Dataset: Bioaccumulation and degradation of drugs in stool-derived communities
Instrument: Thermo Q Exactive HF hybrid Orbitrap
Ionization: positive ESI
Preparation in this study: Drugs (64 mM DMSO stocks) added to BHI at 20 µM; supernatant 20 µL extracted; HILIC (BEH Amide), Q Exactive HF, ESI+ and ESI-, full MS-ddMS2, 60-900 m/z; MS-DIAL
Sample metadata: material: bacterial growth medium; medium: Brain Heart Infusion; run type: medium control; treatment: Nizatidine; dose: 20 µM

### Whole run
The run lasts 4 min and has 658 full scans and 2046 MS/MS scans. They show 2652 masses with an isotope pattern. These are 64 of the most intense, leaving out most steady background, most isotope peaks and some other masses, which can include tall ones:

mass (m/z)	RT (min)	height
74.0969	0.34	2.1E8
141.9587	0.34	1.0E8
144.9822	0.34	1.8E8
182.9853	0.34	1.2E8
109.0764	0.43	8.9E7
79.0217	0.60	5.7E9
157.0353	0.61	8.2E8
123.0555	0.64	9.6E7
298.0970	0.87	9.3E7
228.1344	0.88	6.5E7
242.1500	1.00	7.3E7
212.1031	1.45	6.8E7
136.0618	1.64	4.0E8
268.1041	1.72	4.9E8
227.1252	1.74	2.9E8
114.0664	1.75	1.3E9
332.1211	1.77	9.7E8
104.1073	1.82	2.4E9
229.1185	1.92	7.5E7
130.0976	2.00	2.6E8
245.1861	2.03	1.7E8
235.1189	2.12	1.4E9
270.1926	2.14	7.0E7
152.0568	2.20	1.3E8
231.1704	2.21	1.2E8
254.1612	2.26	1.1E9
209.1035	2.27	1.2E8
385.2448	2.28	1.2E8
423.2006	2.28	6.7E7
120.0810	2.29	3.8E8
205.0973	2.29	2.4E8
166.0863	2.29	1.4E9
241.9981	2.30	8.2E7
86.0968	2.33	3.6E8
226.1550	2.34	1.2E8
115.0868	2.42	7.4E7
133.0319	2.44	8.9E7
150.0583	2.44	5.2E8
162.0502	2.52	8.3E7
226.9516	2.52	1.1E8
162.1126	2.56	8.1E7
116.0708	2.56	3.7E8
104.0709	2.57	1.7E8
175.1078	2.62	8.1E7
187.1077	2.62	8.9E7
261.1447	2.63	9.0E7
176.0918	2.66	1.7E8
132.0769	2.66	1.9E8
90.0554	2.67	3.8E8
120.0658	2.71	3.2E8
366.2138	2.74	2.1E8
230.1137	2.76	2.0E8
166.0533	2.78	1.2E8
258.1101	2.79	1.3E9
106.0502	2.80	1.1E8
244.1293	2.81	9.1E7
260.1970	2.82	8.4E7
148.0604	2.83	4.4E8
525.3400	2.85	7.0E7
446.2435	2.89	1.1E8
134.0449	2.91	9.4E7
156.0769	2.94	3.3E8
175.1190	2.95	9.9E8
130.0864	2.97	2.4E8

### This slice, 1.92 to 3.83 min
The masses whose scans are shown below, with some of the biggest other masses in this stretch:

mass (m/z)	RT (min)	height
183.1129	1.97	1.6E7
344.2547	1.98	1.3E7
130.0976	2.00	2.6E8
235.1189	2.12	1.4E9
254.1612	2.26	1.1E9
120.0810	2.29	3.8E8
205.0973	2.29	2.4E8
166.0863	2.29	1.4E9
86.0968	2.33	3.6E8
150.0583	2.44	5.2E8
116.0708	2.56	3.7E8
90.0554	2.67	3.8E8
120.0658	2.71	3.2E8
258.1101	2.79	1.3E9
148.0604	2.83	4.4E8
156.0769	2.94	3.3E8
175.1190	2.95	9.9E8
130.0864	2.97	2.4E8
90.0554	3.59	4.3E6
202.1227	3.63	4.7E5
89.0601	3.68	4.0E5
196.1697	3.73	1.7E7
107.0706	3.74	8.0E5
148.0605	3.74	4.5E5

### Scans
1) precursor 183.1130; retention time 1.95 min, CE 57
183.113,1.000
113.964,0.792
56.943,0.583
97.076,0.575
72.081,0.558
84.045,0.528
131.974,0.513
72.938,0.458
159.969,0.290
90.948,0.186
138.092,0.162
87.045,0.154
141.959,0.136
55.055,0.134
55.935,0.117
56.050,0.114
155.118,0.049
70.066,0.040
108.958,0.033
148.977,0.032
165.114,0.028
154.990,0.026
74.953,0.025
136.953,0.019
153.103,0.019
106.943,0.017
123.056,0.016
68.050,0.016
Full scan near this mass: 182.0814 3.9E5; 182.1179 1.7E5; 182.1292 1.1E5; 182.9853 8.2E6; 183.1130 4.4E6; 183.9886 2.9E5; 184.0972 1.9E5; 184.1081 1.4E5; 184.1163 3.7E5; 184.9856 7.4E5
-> Composition C9H15N2O2+; not identified further. This scan alone may not settle the call. The spectrum may be mixed.

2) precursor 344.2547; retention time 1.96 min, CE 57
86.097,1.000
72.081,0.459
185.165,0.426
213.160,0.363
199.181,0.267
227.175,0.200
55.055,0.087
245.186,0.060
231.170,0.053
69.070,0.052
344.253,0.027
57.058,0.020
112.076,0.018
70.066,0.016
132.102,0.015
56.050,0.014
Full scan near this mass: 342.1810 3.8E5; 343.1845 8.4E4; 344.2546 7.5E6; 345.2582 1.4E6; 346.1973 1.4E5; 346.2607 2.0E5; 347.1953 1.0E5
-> Likely formula C17H33N3O4 ([M+H]+, ion C17H34N3O4+). (p = 0.98). Class: Polypeptides.
Ranked candidates for C17H33N3O4 [M+H]+:
- Val-Ile-Ile, CCC(C)C(NC(=O)C(NC(=O)C(N)C(C)C)C(C)CC)C(=O)O (6%)
- Val-Ile-Leu, CCC(C)C(NC(=O)C(N)C(C)C)C(=O)NC(CC(C)C)C(=O)O (4%)
- Val-Leu-Ile, CCC(C)C(NC(=O)C(CC(C)C)NC(=O)C(N)C(C)C)C(=O)O (3%)
- none of these (87%)
Peaks:
- 344.253 C17H34N3O4+ (precursor)
- 245.186 C12H25N2O3+ loss of C5H9NO
- 231.170 C11H23N2O3+
- 227.175 C12H23N2O2+
- 213.160 C11H21N2O2+
- 199.181 C11H23N2O+
- 185.165 C10H21N2O+
- 86.097 C5H12N+
- 72.081 C4H10N+
- 69.070 C5H9+
- 55.055 C4H7+

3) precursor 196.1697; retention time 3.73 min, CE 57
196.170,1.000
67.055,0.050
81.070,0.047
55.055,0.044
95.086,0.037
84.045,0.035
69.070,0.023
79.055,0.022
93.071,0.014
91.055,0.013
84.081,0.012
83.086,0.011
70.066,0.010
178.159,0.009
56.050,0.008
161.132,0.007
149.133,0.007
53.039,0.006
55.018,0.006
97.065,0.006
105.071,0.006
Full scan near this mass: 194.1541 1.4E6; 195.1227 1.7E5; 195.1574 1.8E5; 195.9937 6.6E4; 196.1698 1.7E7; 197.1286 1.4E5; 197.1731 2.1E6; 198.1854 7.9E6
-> Likely formula C12H21NO ([M+H]+, ion C12H22NO+). (p = 0.75).
Ranked candidates for C12H21NO [M+H]+:
- 5-[(E)-oct-1-enyl]pyrrolidin-2-one, CCCCCCC=CC1CCC(=O)N1 (16%)
- none of these (84%)
Peaks:
- 196.170 C12H22NO+ (precursor)
- 178.159 C12H20N+ loss of H2O
- 161.132 C12H17+ loss of H2O + NH3
- 149.133 C11H17+ loss of CH5NO
- 105.071 C8H9+
- 97.065 C6H9O+ loss of C6H13N
- 95.086 C7H11+
- 93.071 C7H9+
- 91.055 C7H7+
- 84.081 C5H10N+
- 84.045 C4H6NO+
- 83.086 C6H11+
- 81.070 C6H9+
- 79.055 C6H7+
- 70.066 C4H8N+
- 69.070 C5H9+
- 67.055 C5H7+
- 56.050 C3H6N+
- 55.055 C4H7+
- 55.018 C3H3O+
- 53.039 C4H5+

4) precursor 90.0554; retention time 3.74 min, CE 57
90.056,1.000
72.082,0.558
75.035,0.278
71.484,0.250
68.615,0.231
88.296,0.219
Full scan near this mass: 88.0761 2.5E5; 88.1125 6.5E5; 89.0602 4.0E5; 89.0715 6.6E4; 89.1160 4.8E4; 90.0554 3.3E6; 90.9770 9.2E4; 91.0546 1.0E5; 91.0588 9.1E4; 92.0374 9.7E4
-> Composition C3H8NO2+; not identified further. This scan alone may not settle the call. Some main peaks are unassigned, so the spectrum may be mixed.

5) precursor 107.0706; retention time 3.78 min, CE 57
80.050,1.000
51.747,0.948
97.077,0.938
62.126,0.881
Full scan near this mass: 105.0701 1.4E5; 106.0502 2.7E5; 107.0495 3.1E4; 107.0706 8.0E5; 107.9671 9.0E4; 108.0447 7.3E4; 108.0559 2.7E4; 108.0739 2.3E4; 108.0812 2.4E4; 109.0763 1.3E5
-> Tentative composition C4H11O3+. May be an in-source fragment. Some main peaks are unassigned, so the spectrum may be mixed.

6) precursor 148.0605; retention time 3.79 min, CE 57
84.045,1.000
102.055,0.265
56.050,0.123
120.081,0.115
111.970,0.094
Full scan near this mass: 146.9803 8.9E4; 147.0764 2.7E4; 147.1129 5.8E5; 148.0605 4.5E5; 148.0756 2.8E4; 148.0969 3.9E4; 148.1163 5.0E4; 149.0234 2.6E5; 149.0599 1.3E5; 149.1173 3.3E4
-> Likely formula C5H9NO4 ([M+H]+, ion C5H10NO4+). (p = 0.86). Class: Carboxylic acids and derivatives.
Ranked candidates for C5H9NO4 [M+H]+:
- glutamic acid, NC(CCC(=O)O)C(=O)O (41%)
- 4-Hydroxyglutamate semialdehyde, NC(CC(O)C=O)C(=O)O (3%)
- none of these (56%)
Peaks:
- 102.055 C4H8NO2+ loss of CH2O2
- 84.045 C4H6NO+ loss of CH2O2 + H2O
- 56.050 C3H6N+ loss of C2H4O4

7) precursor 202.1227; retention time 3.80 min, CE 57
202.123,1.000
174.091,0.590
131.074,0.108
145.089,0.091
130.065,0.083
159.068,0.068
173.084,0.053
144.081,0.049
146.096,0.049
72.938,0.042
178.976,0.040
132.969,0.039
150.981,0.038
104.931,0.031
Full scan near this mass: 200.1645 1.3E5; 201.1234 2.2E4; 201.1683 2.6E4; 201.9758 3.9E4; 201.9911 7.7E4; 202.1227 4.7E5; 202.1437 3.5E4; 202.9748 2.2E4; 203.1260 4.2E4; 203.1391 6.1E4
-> [M+H]+ of C13H15NO; best candidate, uncertain: 6-ethoxy-2,4-dimethylquinoline, CCOc1ccc2nc(C)cc(C)c2c1. (p = 0.65).
Ranked candidates for C13H15NO [M+H]+:
- 6-ethoxy-2,4-dimethylquinoline, CCOc1ccc2nc(C)cc(C)c2c1 (65%)
- none of these (35%)
Peaks:
- 202.123 C13H16NO+ (precursor)
- 174.091 C11H12NO+ loss of C2H4
- 159.068 C10H9NO+•
- 146.096 C10H12N+ loss of C3H4O
- 145.089 C10H11N+•
- 144.081 C10H10N+ loss of C3H6O
- 131.074 C9H9N+•
- 130.065 C9H8N+ loss of C4H8O

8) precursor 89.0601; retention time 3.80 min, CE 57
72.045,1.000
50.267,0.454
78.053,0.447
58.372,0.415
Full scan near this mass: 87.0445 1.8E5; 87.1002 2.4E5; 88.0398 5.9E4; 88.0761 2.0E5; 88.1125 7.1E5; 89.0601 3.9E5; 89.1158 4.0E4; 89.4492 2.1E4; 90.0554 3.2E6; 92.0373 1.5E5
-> Tentative composition C4H9O2+. May be an in-source fragment. Some main peaks are unassigned, so the spectrum may be mixed.

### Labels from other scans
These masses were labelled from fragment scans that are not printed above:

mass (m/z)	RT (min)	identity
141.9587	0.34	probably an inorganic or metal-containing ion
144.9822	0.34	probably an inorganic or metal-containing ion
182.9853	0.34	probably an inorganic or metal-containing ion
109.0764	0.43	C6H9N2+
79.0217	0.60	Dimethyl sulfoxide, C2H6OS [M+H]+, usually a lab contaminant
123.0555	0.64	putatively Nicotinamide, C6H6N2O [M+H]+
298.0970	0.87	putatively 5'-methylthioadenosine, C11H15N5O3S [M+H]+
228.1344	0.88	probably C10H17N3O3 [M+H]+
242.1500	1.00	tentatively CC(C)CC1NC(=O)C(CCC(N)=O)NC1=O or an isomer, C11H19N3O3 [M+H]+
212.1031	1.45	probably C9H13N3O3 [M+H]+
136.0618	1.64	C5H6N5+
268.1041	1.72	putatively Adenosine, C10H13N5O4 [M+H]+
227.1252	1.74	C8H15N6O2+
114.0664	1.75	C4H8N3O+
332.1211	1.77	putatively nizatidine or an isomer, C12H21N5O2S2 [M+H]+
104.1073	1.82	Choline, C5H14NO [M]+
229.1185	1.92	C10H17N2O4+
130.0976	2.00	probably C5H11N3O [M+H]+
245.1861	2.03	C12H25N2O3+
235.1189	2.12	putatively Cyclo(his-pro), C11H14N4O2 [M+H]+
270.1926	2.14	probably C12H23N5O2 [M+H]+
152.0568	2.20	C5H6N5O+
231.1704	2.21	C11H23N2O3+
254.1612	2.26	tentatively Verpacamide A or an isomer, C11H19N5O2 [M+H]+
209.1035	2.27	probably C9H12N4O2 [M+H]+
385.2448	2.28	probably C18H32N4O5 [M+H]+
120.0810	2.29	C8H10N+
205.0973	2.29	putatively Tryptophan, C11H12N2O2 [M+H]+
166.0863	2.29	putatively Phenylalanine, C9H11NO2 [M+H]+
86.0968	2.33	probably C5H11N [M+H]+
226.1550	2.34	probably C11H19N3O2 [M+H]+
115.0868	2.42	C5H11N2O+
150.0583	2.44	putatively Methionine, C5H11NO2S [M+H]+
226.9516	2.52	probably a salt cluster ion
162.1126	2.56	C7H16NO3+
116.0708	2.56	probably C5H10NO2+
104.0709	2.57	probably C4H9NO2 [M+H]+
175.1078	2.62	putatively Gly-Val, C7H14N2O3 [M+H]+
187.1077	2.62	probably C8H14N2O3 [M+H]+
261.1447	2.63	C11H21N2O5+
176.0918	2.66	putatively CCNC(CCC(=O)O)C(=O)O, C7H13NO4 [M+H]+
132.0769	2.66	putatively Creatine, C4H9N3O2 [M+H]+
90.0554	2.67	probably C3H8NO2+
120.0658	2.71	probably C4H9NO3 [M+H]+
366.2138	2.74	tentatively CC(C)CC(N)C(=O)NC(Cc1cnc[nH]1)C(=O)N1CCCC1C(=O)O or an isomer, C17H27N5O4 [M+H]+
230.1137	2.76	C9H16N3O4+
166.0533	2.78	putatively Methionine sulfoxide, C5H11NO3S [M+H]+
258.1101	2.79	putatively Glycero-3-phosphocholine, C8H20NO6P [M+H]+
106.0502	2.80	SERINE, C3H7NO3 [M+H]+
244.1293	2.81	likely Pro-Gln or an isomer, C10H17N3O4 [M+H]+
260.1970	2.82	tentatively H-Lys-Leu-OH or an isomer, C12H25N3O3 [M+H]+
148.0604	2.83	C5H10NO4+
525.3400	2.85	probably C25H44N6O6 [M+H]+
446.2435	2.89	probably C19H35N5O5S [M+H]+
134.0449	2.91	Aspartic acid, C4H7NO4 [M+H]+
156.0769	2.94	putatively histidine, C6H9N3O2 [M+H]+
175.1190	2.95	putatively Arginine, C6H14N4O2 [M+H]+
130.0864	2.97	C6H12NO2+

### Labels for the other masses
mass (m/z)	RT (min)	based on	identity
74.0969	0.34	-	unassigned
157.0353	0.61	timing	probably [2M+H]+ of the molecule that gives 79.0217 (Dimethyl sulfoxide), usually a lab contaminant
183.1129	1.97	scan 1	probably C9H15N2O2+ (the spectrum may be mixed)
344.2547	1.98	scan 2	probably C17H33N3O4 [M+H]+
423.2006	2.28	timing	probably [M+K]+ of the molecule that gives 385.2448 (C18H32N4O5)
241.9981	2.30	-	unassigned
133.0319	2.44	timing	probably [M+H-NH3]+ of the molecule that gives 150.0583 (putatively Methionine)
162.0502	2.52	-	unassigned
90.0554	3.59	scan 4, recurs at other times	probably C3H8NO2+ (the spectrum may be mixed) (perhaps background, or a peak's tail)
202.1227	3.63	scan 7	tentatively 6-ethoxy-2,4-dimethylquinoline, C13H15NO [M+H]+
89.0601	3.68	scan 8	tentatively C4H9O2+ (the spectrum may be mixed)
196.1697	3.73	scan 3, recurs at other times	probably C12H21NO [M+H]+ (perhaps background, or a peak's tail)
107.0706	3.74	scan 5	tentatively C4H11O3+ (the spectrum may be mixed)
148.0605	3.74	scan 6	probably C5H9NO4 [M+H]+

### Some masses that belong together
- At 0.60 min, 2 masses probably come from one molecule, Dimethyl sulfoxide (C2H6OS), usually a lab contaminant: 79.0217 [M+H]+ and 157.0353 [2M+H]+.
- At 2.28 min, 2 masses probably come from one molecule, C18H32N4O5: 385.2448 [M+H]+ and 423.2006 [M+K]+.
- At 2.44 min, 2 masses probably come from one molecule, putatively Methionine (C5H11NO2S): 150.0583 [M+H]+ and 133.0319 [M+H-NH3]+.